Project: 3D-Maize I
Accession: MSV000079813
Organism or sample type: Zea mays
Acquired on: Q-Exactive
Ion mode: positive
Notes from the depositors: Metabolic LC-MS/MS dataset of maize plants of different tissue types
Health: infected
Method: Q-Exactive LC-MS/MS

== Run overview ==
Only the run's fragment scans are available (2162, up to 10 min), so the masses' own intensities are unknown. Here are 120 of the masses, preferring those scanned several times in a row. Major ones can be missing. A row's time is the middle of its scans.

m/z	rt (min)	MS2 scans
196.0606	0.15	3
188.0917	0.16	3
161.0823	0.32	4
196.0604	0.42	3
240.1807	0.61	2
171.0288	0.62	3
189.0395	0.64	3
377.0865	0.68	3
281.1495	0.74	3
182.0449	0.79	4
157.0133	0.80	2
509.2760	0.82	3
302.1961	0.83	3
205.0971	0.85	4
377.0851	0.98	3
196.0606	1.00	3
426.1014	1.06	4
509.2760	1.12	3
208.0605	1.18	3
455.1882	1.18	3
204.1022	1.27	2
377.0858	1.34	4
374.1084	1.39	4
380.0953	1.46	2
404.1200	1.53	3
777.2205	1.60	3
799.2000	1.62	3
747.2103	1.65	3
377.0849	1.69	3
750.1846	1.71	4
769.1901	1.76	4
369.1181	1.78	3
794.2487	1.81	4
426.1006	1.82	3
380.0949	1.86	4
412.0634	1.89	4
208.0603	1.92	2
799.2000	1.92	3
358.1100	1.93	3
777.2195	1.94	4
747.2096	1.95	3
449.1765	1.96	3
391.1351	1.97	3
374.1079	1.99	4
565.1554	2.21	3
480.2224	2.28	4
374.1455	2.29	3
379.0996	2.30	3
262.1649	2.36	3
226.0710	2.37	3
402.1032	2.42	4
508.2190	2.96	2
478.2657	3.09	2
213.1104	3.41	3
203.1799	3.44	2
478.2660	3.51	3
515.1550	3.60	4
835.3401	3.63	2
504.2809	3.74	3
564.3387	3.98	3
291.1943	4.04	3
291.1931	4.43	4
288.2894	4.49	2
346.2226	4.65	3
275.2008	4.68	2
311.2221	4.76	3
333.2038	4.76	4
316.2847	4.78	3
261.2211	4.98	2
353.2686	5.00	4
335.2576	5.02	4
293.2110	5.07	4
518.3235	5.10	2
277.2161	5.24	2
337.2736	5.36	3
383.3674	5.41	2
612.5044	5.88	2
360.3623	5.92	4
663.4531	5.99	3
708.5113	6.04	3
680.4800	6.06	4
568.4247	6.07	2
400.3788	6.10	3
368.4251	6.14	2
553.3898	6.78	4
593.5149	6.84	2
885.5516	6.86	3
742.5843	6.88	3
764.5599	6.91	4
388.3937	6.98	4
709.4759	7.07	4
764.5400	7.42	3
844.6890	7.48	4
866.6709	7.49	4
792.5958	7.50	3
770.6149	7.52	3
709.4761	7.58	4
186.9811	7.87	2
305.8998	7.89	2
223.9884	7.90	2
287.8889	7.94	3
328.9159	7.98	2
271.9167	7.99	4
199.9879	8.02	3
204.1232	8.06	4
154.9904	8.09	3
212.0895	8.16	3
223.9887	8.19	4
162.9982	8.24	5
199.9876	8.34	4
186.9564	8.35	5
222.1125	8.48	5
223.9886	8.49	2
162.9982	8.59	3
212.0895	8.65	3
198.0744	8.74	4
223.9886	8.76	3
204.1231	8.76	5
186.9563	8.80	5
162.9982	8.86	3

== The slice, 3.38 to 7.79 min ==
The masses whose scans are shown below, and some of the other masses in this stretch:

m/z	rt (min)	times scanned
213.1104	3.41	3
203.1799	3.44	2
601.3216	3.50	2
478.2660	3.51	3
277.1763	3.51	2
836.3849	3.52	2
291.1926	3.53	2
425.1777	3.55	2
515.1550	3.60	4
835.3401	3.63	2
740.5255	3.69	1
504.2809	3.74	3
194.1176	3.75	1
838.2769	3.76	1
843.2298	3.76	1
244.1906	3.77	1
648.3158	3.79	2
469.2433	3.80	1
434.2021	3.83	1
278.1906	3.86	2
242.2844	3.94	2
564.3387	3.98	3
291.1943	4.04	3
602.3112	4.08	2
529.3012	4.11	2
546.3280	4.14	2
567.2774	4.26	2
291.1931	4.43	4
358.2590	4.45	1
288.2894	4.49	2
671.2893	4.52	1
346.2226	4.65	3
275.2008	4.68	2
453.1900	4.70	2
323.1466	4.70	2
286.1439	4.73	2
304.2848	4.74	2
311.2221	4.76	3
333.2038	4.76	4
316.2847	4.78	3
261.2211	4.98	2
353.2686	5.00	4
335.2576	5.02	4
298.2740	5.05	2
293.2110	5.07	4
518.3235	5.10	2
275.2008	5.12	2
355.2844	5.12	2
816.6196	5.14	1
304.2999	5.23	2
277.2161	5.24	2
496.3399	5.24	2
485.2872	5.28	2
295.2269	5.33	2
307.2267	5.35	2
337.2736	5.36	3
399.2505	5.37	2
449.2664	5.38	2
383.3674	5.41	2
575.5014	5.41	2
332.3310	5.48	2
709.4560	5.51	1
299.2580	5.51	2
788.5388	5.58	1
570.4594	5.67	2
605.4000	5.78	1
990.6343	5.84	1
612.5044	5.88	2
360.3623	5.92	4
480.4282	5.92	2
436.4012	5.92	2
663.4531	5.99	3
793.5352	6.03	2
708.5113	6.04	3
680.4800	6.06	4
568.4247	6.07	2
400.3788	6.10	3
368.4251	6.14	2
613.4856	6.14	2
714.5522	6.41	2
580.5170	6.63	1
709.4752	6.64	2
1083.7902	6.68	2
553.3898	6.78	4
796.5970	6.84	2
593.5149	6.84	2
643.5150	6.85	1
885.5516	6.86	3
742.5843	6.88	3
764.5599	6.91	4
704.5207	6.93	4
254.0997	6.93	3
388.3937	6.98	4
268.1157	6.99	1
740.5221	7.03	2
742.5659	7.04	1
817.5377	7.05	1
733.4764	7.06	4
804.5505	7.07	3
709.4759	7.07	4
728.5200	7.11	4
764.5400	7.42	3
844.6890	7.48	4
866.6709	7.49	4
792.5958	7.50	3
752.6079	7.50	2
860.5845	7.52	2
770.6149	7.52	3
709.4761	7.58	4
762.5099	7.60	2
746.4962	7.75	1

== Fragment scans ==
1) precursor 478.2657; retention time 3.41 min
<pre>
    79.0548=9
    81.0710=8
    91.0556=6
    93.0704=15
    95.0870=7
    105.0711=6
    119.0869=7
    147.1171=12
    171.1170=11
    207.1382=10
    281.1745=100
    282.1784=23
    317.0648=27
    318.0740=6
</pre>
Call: C22H40NO10+; most likely C22H36O10 as [M+NH4]+. No structure assigned. This scan alone may not settle the call. (p = 0.88).
Peaks:
- 281.1745 C16H25O4+
- 207.1382 C13H19O2+
- 171.1170 C13H15+
- 147.1171 C11H15+
- 93.0704 C7H9+
- 81.0710 C6H9+
- 79.0548 C6H7+

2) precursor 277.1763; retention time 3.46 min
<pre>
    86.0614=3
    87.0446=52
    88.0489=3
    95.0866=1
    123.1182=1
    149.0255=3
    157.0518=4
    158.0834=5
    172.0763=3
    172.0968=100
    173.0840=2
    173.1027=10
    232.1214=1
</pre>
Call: Ion formula probably C12H25N2O5+. (p = 0.90).
Peaks:
- 172.0968 C8H14NO3+
- 87.0446 C4H7O2+

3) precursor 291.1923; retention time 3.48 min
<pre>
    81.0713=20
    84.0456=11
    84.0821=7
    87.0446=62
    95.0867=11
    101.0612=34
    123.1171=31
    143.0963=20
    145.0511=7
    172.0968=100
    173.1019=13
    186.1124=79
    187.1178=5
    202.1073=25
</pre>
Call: Small ions: 145.0511 C7H5N4+, 123.1171 C9H15+, 87.0446 C4H7O2+. No formula scored well. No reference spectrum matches.

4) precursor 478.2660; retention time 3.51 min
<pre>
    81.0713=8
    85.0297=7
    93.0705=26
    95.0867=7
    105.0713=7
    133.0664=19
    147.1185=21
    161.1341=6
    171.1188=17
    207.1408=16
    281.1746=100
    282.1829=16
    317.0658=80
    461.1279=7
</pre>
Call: Ion formula probably C22H40NO10+. This scan alone may not settle the call. Some main peaks are unassigned, so the spectrum may be mixed.

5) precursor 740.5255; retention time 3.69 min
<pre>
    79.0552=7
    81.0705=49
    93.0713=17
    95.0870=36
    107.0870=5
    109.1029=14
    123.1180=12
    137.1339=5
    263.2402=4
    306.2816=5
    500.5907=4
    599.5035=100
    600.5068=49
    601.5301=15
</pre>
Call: Level 3: PE 36:4 | C41H74NO8P | [M+H]+.
Peaks:
- 599.5035 C39H67O4+
- 123.1180 C9H15+
- 81.0705 C6H9+
- 79.0552 C6H7+

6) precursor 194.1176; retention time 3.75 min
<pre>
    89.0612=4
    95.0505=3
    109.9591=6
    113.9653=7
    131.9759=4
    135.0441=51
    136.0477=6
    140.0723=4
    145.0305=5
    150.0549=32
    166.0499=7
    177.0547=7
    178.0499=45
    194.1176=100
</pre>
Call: Ion formula C11H16NO2+; adduct and structure open. (p = 0.98).
Peaks:
- 194.1176 C11H16NO2+ (precursor)
- 150.0549 C8H8NO2+ loss of C3H8
- 135.0441 C8H7O2+ loss of C3H9N

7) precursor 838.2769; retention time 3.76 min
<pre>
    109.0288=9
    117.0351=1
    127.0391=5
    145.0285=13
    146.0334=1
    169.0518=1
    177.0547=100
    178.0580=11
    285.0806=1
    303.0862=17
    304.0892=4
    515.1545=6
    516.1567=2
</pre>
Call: [M+NH4]+ of C38H44O20: Smiglaside C (Not validated), COc1cc(C=CC(=O)OCC2OC(CO)(OC3OC(COC(C)=O)C(OC(C)=O)C(O)C3OC(C)=O)C(OC(=O)C=Cc3ccc(O)c(OC)c3)C2O)ccc1O, or an isomer much like it. (p = 0.98). Likely class: Carboxylic acids and derivatives.
Structure candidates for C38H44O20 [M+NH4]+, most likely first:
- 35% Smiglaside C (Not validated), COc1cc(C=CC(=O)OCC2OC(CO)(OC3OC(COC(C)=O)C(OC(C)=O)C(O)C3OC(C)=O)C(OC(=O)C=Cc3ccc(O)c(OC)c3)C2O)ccc1O
- 3% COc1cc(C=CC(=O)OCC2OC(COC(C)=O)(OC3OC(COC(C)=O)C(O)C(O)C3O)C(OC(=O)C=Cc3ccc(O)c(OC)c3)C2OC(C)=O)ccc1O
- 62% other
Peaks:
- 515.1545 C26H27O11+
- 303.0862 C16H15O6+
- 177.0547 C10H9O3+
- 145.0285 C9H5O2+
- 127.0391 C6H7O3+
- 109.0288 C6H5O2+

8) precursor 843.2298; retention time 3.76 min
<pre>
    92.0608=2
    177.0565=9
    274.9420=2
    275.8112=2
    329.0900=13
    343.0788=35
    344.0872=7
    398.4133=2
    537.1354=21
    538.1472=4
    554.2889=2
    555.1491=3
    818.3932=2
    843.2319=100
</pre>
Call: Comes out with scan 7, and together they fit one molecule, C38H44O20, as [M+NH4]+ there and [M+Na]+ here. [M+Na]+ of C38H44O20: Smiglaside C (Not validated), COc1cc(C=CC(=O)OCC2OC(CO)(OC3OC(COC(C)=O)C(OC(C)=O)C(O)C3OC(C)=O)C(OC(=O)C=Cc3ccc(O)c(OC)c3)C2O)ccc1O, or an isomer much like it. (p = 0.94).
Structure candidates for C38H44O20 [M+Na]+, most likely first:
- 42% Smiglaside C (Not validated), COc1cc(C=CC(=O)OCC2OC(CO)(OC3OC(COC(C)=O)C(OC(C)=O)C(O)C3OC(C)=O)C(OC(=O)C=Cc3ccc(O)c(OC)c3)C2O)ccc1O
- 4% COc1cc(C=CC(=O)OCC2OC(COC(C)=O)(OC3OC(COC(C)=O)C(O)C(O)C3OC(C)=O)C(OC(=O)C=Cc3ccc(O)c(OC)c3)C2O)ccc1O
- 54% other
Peaks:
- 843.2319 C38H44NaO20+ (precursor)
- 344.0872 C16H17NaO7+•
- 343.0788 C16H16NaO7+

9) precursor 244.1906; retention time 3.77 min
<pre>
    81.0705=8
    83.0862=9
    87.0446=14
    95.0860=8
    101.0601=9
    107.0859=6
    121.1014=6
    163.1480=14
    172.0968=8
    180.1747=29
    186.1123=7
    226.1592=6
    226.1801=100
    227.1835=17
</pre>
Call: C13H26NO3+; most likely C13H25NO3 as [M+H]+. No structure assigned. (p = 0.95).
Structure candidates for C13H25NO3 [M+H]+, most likely first:
- 21% 13-amino-13-oxotridecanoic acid, NC(=O)CCCCCCCCCCCC(=O)O (in silico)
- 79% other
Peaks:
- 226.1801 C13H24NO2+ loss of H2O
- 186.1123 C9H16NO3+ loss of C4H10
- 180.1747 C12H22N+ loss of CH2O2 + H2O
- 172.0968 C8H14NO3+ loss of C5H12
- 163.1480 C12H19+
- 121.1014 C9H13+
- 107.0859 C8H11+
- 101.0601 C5H9O2+
- 95.0860 C7H11+
- 87.0446 C4H7O2+
- 83.0862 C6H11+
- 81.0705 C6H9+

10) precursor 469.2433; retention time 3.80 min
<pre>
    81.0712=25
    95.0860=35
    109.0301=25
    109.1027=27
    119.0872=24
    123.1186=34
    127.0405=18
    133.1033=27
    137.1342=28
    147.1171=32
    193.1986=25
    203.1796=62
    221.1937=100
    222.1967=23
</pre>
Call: Small ions: 147.1171 C11H15+, 95.0860 C7H11+. No formula scored well. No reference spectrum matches.

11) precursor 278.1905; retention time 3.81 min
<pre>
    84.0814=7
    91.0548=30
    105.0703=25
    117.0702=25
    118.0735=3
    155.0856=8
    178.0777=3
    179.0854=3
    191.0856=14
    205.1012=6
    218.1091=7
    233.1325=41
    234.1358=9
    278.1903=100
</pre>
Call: Putatively Amitriptyline (C20H23N, [M+H]+): c1cccc2c1C(=CCCN(C)C)c1ccccc1CC2.
Peaks:
- 278.1903 C20H24N+ (precursor)
- 233.1325 C18H17+ loss of C2H7N
- 218.1091 C17H14+•
- 205.1012 C16H13+ (piece *C=C1c2ccccc2CCc2ccccc21)
- 191.0856 C15H11+ loss of C5H13N
- 179.0854 C14H11+ loss of C6H13N
- 155.0856 C12H11+
- 117.0702 C9H9+
- 105.0703 C8H9+
- 91.0548 C7H7+ benzyl/tropylium
- 84.0814 C5H10N+

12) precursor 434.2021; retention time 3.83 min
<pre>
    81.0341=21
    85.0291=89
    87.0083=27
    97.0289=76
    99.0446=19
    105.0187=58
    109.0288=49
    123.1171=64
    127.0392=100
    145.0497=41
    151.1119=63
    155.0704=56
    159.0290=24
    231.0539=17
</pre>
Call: C19H32NO10+; most likely C19H28O10 as [M+NH4]+. No structure assigned. (p = 0.99).
Peaks:
- 231.0539 C12H9NO4+•
- 159.0290 C6H7O5+
- 155.0704 C8H11O3+
- 151.1119 C10H15O+
- 145.0497 C6H9O4+
- 127.0392 C6H7O3+
- 123.1171 C9H15+
- 109.0288 C6H5O2+
- 105.0187 C3H5O4+
- 99.0446 C5H7O2+
- 97.0289 C5H5O2+
- 87.0083 C3H3O3+
- 85.0291 C4H5O2+
- 81.0341 C5H5O+

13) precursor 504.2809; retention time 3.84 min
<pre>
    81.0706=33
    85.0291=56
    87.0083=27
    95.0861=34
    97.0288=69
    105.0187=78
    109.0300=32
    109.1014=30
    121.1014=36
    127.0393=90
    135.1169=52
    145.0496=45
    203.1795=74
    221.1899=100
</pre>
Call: C24H42NO10+; most likely C24H38O10 as [M+NH4]+. No structure assigned. (p = 0.98).
Peaks:
- 221.1899 C15H25O+
- 203.1795 C15H23+
- 145.0496 C6H9O4+
- 135.1169 C10H15+
- 127.0393 C6H7O3+
- 121.1014 C9H13+
- 109.1014 C8H13+
- 105.0187 C3H5O4+
- 97.0288 C5H5O2+
- 95.0861 C7H11+
- 87.0083 C3H3O3+
- 85.0291 C4H5O2+
- 81.0706 C6H9+

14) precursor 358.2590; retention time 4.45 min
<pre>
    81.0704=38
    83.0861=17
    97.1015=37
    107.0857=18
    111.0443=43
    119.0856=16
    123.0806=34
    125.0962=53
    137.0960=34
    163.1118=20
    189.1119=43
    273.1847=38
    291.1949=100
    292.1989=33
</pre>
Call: C19H36NO5+; most likely C19H32O5 as [M+NH4]+. No structure assigned. (p = 0.99).
Peaks:
- 273.1847 C18H25O2+
- 189.1119 C9H17O4+
- 163.1118 C11H15O+
- 137.0960 C9H13O+
- 125.0962 C8H13O+
- 123.0806 C8H11O+
- 119.0856 C9H11+
- 111.0443 C6H7O2+
- 107.0857 C8H11+
- 97.1015 C7H13+
- 83.0861 C6H11+
- 81.0704 C6H9+

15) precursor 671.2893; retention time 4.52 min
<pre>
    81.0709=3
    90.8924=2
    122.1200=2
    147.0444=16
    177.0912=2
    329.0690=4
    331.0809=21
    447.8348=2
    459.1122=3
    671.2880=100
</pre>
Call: Ranked ion formulas (unconfirmed): C30H48NaO15+ 0.67. The first would be C30H48O15 as [M+Na]+. Under C30H48NaO15+: assigned product ions: 459.1122 C17H24NaO13+, 331.0809 C17H15O7+, 329.0690 C8H18NaO12+, 177.0912 C11H13O2+, 147.0444 C9H7O2+, 81.0709 C6H9+. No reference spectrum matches.

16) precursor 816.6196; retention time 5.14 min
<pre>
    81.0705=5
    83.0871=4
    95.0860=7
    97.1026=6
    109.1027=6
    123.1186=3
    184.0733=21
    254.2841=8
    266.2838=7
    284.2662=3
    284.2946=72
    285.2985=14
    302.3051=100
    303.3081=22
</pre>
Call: Small ions: 95.0860 C7H11+, 81.0705 C6H9+. No formula scored well. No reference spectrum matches.

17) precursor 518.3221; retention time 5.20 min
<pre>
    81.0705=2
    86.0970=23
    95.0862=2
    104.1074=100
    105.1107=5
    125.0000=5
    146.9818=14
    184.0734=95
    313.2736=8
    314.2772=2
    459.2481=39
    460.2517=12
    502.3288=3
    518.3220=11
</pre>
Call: C26H49NO7P+; most likely C26H48NO7P as [M+H]+. No structure assigned. (p = 0.87).
Peaks:
- 518.3220 C26H49NO7P+ (precursor)
- 313.2736 C19H37O3+
- 184.0734 C5H15NO4P+
- 125.0000 C2H6O4P+
- 104.1074 C5H14NO+
- 86.0970 C5H12N+

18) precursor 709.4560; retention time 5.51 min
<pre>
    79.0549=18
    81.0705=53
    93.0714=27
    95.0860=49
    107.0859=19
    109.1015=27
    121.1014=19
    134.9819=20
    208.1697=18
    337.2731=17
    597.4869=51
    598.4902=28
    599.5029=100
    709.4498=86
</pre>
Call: Small ions: 121.1014 C9H13+, 109.1015 C8H13+, 107.0859 C8H11+, 95.0860 C7H11+, 81.0705 C6H9+, 79.0549 C6H7+. No formula scored well. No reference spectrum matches.

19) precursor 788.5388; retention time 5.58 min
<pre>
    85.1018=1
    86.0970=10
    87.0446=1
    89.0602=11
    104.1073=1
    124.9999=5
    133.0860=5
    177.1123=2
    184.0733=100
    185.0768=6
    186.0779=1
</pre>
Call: Small ions: 133.0860 C6H13O3+, 89.0602 C4H9O2+, 86.0970 C5H12N+. No formula scored well. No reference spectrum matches.

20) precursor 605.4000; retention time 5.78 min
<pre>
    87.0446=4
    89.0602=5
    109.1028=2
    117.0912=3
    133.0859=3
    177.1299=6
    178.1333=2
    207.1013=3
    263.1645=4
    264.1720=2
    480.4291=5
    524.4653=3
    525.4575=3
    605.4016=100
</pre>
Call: Small ions: 133.0859 C6H13O3+, 117.0912 C6H13O2+, 89.0602 C4H9O2+, 87.0446 C4H7O2+. No formula scored well. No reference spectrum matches.

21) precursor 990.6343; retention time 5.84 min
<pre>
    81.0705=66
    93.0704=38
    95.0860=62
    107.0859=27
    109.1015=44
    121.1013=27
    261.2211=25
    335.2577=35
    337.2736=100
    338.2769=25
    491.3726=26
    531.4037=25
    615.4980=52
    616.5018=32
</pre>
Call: Small ions: 121.1013 C9H13+, 109.1015 C8H13+, 107.0859 C8H11+, 95.0860 C7H11+, 93.0704 C7H9+, 81.0705 C6H9+. No formula scored well. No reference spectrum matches.

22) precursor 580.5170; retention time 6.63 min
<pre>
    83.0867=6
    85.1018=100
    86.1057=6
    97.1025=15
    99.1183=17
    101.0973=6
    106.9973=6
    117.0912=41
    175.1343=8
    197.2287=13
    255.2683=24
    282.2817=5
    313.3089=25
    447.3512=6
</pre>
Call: Small ions: 117.0912 C6H13O2+, 85.1018 C6H13+. No formula scored well. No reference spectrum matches.

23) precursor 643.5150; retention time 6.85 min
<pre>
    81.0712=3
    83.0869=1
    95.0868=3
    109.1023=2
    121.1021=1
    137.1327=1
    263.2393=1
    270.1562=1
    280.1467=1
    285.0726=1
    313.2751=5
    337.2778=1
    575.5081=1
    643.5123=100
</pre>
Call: Tentatively CCCCCCCCCCCCCC(=O)OCC(COC(=O)CCCOCCO)OC(=O)CCCCCCCCCCCCC or a related isomer (C37H70O8, [M+H]+).

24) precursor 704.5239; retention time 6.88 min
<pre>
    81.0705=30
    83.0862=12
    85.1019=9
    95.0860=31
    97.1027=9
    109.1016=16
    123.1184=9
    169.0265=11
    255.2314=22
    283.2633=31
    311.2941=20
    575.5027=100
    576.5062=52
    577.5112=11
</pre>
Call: Tentatively CCCCC=CCC=CCCCCCCCC(=O)OC(COC(=O)CCCCCCCCCCCCCCCC)COP(=O)(O)OC or a related isomer (C38H71O8P, [M+NH4]+). (p = 0.52).
Peaks:
- 575.5027 C37H67O4+
- 311.2941 C20H39O2+
- 283.2633 C18H35O2+
- 255.2314 C16H31O2+
- 169.0265 C4H10O5P+
- 109.1016 C8H13+
- 95.0860 C7H11+
- 85.1019 C6H13+
- 83.0862 C6H11+
- 81.0705 C6H9+

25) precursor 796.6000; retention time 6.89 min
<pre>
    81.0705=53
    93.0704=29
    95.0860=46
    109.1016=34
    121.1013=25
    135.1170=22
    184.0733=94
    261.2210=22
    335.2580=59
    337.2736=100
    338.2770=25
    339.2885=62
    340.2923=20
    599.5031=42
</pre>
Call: Small ions: 135.1170 C10H15+, 121.1013 C9H13+, 109.1016 C8H13+, 95.0860 C7H11+, 93.0704 C7H9+, 81.0705 C6H9+. No formula scored well. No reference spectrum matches.

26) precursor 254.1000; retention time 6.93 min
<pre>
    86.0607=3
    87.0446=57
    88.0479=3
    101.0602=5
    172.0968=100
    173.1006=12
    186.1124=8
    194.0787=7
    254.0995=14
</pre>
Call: [M+Na]+ of C10H17NO5; best candidate, uncertain: 2-[acetyl(2-acetyloxyethyl)amino]ethyl acetate, CC(=O)OCCN(CCOC(C)=O)C(C)=O. (p = 0.65).
Structure candidates for C10H17NO5 [M+Na]+, most likely first:
- 65% 2-[acetyl(2-acetyloxyethyl)amino]ethyl acetate, CC(=O)OCCN(CCOC(C)=O)C(C)=O
- 35% other
Peaks:
- 254.0995 C10H17NNaO5+ (precursor)
- 194.0787 C8H13NNaO3+ loss of C2H4O2
- 186.1124 C9H16NO3+ loss of CHNaO2
- 172.0968 C8H14NO3+ loss of C2H3NaO2
- 101.0602 C5H9O2+
- 87.0446 C4H7O2+

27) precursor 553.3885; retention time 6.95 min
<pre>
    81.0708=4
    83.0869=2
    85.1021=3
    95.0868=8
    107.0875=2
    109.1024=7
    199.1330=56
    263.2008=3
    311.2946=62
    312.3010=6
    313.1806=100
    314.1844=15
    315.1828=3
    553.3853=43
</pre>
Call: Ion formula probably C30H58NaO5S+. This scan alone may not settle the call. (p = 0.68).
Structure candidates for C30H58O5S [M+Na]+, most likely first:
- 24% Didodecyl 3,3'-sulphinylbispropionate, CCCCCCCCCCCCOC(=O)CC[S+]([O-])CCC(=O)OCCCCCCCCCCCC
- 76% other
Peaks:
- 553.3853 C30H58NaO5S+ (precursor)
- 313.1806 C15H30NaO3S+
- 311.2946 C20H39O2+
- 199.1330 C11H19O3+
- 81.0708 C6H9+

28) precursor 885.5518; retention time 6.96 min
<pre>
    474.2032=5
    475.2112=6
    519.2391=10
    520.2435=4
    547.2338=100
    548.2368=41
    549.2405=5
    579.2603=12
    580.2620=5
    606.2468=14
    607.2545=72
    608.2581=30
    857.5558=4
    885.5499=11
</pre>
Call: C55H73N4O6+; most likely C55H72N4O6 as [M+H]+. No structure assigned. (p = 0.89).
Peaks:
- 885.5499 C55H73N4O6+ (precursor)
- 607.2545 C35H35N4O6+
- 606.2468 C35H34N4O6+•
- 579.2603 C34H35N4O5+
- 547.2338 C33H31N4O4+
- 519.2391 C32H31N4O3+
- 474.2032 C27H28N3O5+

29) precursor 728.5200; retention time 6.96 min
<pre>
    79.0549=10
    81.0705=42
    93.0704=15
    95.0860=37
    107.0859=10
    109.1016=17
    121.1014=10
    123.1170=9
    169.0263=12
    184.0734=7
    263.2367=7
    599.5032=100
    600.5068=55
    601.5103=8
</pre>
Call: [M+NH4]+ of C40H71O8P; probably CCCCCC=CCC=CCCCCCCCC(=O)OCC(COP(=O)(O)OC)OC(=O)CCCCCCCC=CCC=CCCCCC or a near isomer. (p = 0.72).
Peaks:
- 599.5032 C39H67O4+
- 263.2367 C18H31O+
- 184.0734 C5H15NO4P+
- 169.0263 C4H10O5P+
- 123.1170 C9H15+
- 121.1014 C9H13+
- 109.1016 C8H13+
- 107.0859 C8H11+
- 95.0860 C7H11+
- 93.0704 C7H9+
- 81.0705 C6H9+
- 79.0549 C6H7+

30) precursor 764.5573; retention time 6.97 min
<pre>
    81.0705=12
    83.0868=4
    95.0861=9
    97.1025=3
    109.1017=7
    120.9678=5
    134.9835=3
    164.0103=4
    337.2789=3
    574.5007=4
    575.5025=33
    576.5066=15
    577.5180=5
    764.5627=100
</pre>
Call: Small ions: 109.1017 C8H13+, 95.0861 C7H11+, 81.0705 C6H9+. No formula scored well. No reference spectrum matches.

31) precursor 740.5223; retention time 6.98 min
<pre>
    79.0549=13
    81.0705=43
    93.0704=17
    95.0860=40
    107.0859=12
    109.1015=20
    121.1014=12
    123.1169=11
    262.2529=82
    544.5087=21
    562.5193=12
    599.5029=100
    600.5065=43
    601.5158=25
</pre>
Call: Ion formula probably C41H75NO8P+. This scan alone may not settle the call. (p = 0.89).
Peaks:
- 599.5029 C39H67O4+
- 562.5193 C36H68NO3+
- 544.5087 C36H66NO2+
- 262.2529 C18H32N+
- 123.1169 C9H15+
- 121.1014 C9H13+
- 109.1015 C8H13+
- 107.0859 C8H11+
- 95.0860 C7H11+
- 93.0704 C7H9+
- 81.0705 C6H9+
- 79.0549 C6H7+

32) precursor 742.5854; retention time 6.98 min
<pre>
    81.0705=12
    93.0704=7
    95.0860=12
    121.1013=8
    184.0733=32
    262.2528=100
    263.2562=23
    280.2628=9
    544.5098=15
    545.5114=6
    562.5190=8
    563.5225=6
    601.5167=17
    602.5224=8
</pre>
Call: Small ions: 121.1013 C9H13+, 95.0860 C7H11+, 93.0704 C7H9+, 81.0705 C6H9+. No formula scored well. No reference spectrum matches.

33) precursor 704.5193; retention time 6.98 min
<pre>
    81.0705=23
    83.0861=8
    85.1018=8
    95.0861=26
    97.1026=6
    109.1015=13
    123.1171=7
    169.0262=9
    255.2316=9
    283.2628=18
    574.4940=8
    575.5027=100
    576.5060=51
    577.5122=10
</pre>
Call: C38H75NO8P+; most likely C38H71O8P as [M+NH4]+. No structure assigned. (p = 0.95).
Peaks:
- 575.5027 C37H67O4+
- 283.2628 C18H35O2+
- 255.2316 C16H31O2+
- 169.0262 C4H10O5P+
- 123.1171 C9H15+
- 109.1015 C8H13+
- 95.0861 C7H11+
- 85.1018 C6H13+
- 83.0861 C6H11+
- 81.0705 C6H9+

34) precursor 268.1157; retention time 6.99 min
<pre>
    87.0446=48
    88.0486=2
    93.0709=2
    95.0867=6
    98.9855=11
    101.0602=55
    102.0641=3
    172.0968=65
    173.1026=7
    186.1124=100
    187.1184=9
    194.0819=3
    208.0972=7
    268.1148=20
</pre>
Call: C11H19NNaO5+; most likely C11H19NO5 as [M+Na]+. No structure assigned. (p = 0.82). Likely class: Carboxylic acids and derivatives. Another ion of the same compound would help confirm this.
Peaks:
- 268.1148 C11H19NNaO5+ (precursor)
- 208.0972 C11H14NO3+
- 186.1124 C9H16NO3+ loss of C2H3NaO2
- 172.0968 C8H14NO3+ loss of C3H5NaO2
- 101.0602 C5H9O2+
- 95.0867 C7H11+
- 87.0446 C4H7O2+

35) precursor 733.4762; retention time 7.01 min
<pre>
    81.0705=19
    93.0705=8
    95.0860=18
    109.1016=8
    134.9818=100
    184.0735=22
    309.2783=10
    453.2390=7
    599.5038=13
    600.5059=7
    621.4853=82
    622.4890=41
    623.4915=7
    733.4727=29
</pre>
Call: Tentatively CCCCCC=CCC=CCCCCCCCC(=O)OCC(COP(=O)(O)OC)OC(=O)CCCCCCCC=CCC=CCCCCC or a related isomer (C40H71O8P, [M+Na]+). This scan alone may not settle the call. (p = 0.58).
Peaks:
- 733.4727 C40H71NaO8P+ (precursor)
- 453.2390 C22H39NaO6P+
- 309.2783 C20H37O2+
- 134.9818 CH5NaO4P+
- 109.1016 C8H13+
- 95.0860 C7H11+
- 93.0705 C7H9+
- 81.0705 C6H9+

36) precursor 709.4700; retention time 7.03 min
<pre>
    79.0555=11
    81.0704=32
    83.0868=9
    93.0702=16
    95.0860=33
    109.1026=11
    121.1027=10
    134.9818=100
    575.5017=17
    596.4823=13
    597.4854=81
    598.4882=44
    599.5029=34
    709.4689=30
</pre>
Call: Small ions: 95.0860 C7H11+, 93.0702 C7H9+, 81.0704 C6H9+. No formula scored well. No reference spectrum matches.

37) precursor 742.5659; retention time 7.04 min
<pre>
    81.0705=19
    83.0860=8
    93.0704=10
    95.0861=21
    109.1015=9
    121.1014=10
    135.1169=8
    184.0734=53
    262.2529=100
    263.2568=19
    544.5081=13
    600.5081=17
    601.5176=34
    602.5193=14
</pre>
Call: Small ions: 135.1169 C10H15+, 121.1014 C9H13+, 109.1015 C8H13+, 95.0861 C7H11+, 93.0704 C7H9+, 83.0860 C6H11+, 81.0705 C6H9+. No formula scored well. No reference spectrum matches.

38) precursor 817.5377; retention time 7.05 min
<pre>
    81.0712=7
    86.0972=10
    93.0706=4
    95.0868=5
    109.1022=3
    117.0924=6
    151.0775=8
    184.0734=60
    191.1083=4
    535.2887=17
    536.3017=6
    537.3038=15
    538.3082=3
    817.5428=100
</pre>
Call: Small ions: 93.0706 C7H9+, 86.0972 C5H12N+. No formula scored well. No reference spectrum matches.

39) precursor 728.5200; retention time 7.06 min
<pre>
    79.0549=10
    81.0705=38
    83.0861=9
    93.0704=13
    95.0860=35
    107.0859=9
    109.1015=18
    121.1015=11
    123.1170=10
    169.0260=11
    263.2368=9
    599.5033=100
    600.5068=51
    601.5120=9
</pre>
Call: [M+NH4]+ of C40H71O8P; probably CCCCCC=CCC=CCCCCCCCC(=O)OCC(COP(=O)(O)OC)OC(=O)CCCCCCCC=CCC=CCCCCC or a near isomer. (p = 0.72).
Peaks:
- 599.5033 C39H67O4+
- 263.2368 C18H31O+
- 169.0260 C4H10O5P+
- 123.1170 C9H15+
- 121.1015 C9H13+
- 109.1015 C8H13+
- 107.0859 C8H11+
- 95.0860 C7H11+
- 93.0704 C7H9+
- 83.0861 C6H11+
- 81.0705 C6H9+
- 79.0549 C6H7+

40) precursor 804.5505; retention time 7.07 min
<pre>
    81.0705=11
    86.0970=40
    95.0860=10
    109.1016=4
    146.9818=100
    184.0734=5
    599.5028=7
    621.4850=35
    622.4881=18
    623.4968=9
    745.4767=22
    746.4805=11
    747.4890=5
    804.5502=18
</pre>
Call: Tentatively the lipid PC 36:4 (C44H80NO8P, [M+Na]+). (p = 0.60).
Peaks:
- 804.5502 C44H80NNaO8P+ (precursor)
- 745.4767 C41H71NaO8P+ loss of C3H9N
- 146.9818 C2H5NaO4P+
- 109.1016 C8H13+
- 95.0860 C7H11+
- 86.0970 C5H12N+
- 81.0705 C6H9+

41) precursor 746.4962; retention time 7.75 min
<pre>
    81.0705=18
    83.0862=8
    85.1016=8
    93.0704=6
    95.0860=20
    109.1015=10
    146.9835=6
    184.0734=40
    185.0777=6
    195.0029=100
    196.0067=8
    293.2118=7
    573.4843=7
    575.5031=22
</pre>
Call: Small ions: 109.1015 C8H13+, 95.0860 C7H11+, 93.0704 C7H9+, 85.1016 C6H13+, 83.0862 C6H11+, 81.0705 C6H9+. No formula scored well. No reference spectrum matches.

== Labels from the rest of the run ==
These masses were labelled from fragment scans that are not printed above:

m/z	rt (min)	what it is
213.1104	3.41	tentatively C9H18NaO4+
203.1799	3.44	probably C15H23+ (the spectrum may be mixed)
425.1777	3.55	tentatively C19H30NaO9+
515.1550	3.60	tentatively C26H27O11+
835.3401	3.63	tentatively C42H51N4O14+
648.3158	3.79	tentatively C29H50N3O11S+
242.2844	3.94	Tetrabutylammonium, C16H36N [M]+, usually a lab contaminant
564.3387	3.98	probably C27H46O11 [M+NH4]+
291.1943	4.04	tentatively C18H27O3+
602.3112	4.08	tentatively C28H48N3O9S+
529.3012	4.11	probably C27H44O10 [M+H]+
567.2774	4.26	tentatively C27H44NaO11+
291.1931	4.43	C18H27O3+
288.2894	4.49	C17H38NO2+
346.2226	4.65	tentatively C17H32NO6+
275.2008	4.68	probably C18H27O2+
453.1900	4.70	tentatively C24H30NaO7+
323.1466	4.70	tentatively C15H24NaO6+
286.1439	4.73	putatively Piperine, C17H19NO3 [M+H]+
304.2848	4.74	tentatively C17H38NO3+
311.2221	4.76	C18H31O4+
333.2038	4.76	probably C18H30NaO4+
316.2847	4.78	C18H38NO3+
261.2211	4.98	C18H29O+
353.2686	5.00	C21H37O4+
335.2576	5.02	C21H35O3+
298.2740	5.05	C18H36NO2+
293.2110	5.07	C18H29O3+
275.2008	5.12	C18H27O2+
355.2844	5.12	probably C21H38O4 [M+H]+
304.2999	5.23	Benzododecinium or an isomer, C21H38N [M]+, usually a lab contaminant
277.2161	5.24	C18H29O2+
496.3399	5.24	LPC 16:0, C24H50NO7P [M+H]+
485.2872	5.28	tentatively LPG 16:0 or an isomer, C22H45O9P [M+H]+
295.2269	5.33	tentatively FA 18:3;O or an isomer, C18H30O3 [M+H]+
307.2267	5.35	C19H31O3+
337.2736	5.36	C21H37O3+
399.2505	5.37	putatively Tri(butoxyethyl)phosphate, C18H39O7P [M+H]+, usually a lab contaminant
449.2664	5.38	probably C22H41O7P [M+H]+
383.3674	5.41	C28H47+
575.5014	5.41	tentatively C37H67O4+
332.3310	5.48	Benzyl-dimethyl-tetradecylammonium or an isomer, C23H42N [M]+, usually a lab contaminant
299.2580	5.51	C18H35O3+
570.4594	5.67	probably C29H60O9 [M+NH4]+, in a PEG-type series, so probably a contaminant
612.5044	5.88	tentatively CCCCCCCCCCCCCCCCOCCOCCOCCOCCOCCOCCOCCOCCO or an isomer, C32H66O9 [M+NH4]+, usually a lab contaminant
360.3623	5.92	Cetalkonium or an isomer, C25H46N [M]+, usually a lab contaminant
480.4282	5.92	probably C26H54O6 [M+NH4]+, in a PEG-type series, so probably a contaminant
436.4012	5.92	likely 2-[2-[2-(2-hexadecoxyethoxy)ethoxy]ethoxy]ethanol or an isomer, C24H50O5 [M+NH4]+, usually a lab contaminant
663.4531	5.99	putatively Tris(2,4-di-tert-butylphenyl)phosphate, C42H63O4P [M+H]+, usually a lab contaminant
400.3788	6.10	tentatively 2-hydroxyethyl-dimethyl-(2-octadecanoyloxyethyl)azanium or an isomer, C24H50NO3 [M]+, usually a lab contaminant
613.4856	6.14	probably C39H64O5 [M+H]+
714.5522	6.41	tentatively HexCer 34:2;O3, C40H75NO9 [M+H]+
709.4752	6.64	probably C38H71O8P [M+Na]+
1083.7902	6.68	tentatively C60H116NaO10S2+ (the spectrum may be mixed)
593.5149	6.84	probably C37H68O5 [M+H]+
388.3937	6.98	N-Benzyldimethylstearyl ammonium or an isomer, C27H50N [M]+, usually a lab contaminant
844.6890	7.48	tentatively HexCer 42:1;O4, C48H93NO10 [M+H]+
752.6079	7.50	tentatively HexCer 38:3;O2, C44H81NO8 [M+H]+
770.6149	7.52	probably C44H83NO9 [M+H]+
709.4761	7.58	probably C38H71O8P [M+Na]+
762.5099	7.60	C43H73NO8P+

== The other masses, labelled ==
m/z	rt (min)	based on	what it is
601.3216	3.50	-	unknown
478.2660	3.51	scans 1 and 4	probably C22H36O10 [M+NH4]+
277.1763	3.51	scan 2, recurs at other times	tentatively C12H25N2O5+ (perhaps background, or a peak's tail)
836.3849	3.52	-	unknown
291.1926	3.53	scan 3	unknown
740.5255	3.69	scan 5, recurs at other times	PE 36:4, C41H74NO8P [M+H]+ (perhaps background, or a peak's tail)
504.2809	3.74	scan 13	probably C24H38O10 [M+NH4]+
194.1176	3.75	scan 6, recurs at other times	C11H16NO2+ (perhaps background, or a peak's tail)
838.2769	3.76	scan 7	Smiglaside C (Not validated) or an isomer, C38H44O20 [M+NH4]+
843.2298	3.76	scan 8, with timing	probably [M+Na]+ of the molecule that gives 838.2769 (Smiglaside C (Not validated) or an isomer)
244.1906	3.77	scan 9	probably C13H25NO3 [M+H]+
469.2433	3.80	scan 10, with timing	probably [M+H-H2O]+ of the molecule that gives 504.2809 (C24H38O10)
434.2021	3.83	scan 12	probably C19H28O10 [M+NH4]+
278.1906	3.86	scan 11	putatively Amitriptyline, C20H23N [M+H]+
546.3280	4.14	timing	probably [M+NH4]+ of the molecule that gives 529.3012 (C27H44O10)
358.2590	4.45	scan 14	probably C19H32O5 [M+NH4]+
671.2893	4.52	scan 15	unknown
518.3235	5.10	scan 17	probably C26H48NO7P [M+H]+
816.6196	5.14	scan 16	unknown
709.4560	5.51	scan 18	unknown
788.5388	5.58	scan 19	unknown
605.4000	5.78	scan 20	unknown
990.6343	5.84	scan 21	unknown
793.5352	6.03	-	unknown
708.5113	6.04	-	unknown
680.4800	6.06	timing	probably [M+NH4]+ of the molecule that gives 663.4531 (putatively Tris(2,4-di-tert-butylphenyl)phosphate), usually a lab contaminant
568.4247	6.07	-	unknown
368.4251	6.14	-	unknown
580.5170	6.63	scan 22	unknown
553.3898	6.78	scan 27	tentatively C30H58NaO5S+
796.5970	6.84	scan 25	unknown
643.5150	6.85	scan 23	tentatively CCCCCCCCCCCCCC(=O)OCC(COC(=O)CCCOCCO)OC(=O)CCCCCCCCCCCCC or an isomer, C37H70O8 [M+H]+, usually a lab contaminant
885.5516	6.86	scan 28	probably C55H72N4O6 [M+H]+
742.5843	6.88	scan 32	unknown
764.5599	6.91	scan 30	unknown
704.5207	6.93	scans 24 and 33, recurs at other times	tentatively CCCCC=CCC=CCCCCCCCC(=O)OC(COC(=O)CCCCCCCCCCCCCCCC)COP(=O)(O)OC or an isomer, C38H71O8P [M+NH4]+ (perhaps background, or a peak's tail)
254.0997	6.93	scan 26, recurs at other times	tentatively 2-[acetyl(2-acetyloxyethyl)amino]ethyl acetate, C10H17NO5 [M+Na]+, usually a lab contaminant (perhaps background, or a peak's tail)
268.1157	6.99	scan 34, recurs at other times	probably C11H19NO5 [M+Na]+ (perhaps background, or a peak's tail)
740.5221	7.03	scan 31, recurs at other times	tentatively C41H75NO8P+ (perhaps background, or a peak's tail)
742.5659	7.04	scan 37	unknown
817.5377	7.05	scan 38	unknown
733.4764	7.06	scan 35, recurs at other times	tentatively CCCCCC=CCC=CCCCCCCCC(=O)OCC(COP(=O)(O)OC)OC(=O)CCCCCCCC=CCC=CCCCCC or an isomer, C40H71O8P [M+Na]+ (perhaps background, or a peak's tail)
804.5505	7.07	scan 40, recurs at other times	tentatively PC 36:4, C44H80NO8P [M+Na]+ (perhaps background, or a peak's tail)
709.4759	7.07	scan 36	unknown
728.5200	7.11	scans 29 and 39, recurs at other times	likely CCCCCC=CCC=CCCCCCCCC(=O)OCC(COP(=O)(O)OC)OC(=O)CCCCCCCC=CCC=CCCCCC or an isomer, C40H71O8P [M+NH4]+ (perhaps background, or a peak's tail)
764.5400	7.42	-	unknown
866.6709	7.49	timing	probably [M+Na]+ of the molecule that gives 844.6890 (tentatively HexCer 42:1;O4)
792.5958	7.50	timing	probably [M+Na]+ of the molecule that gives 770.6149 (C44H83NO9)
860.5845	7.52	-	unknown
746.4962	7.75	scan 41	unknown

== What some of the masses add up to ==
- At 3.74 min, 2 masses probably come from one molecule, C24H38O10: 504.2809 [M+NH4]+ and 469.2433 [M+H-H2O]+.
- At 3.76 min, 2 masses probably come from one molecule, Smiglaside C (Not validated) or an isomer (C38H44O20): 838.2769 [M+NH4]+ and 843.2298 [M+Na]+.
- At 4.11 min, 2 masses probably come from one molecule, C27H44O10: 529.3012 [M+H]+ and 546.3280 [M+NH4]+.
- At 5.99 min, 2 masses probably come from one molecule, putatively Tris(2,4-di-tert-butylphenyl)phosphate (C42H63O4P), usually a lab contaminant: 663.4531 [M+H]+ and 680.4800 [M+NH4]+.
- At 7.48 min, 2 masses probably come from one molecule, tentatively HexCer 42:1;O4 (C48H93NO10): 844.6890 [M+H]+ and 866.6709 [M+Na]+.
- At 7.52 min, 2 masses probably come from one molecule, C44H83NO9: 770.6149 [M+H]+ and 792.5958 [M+Na]+.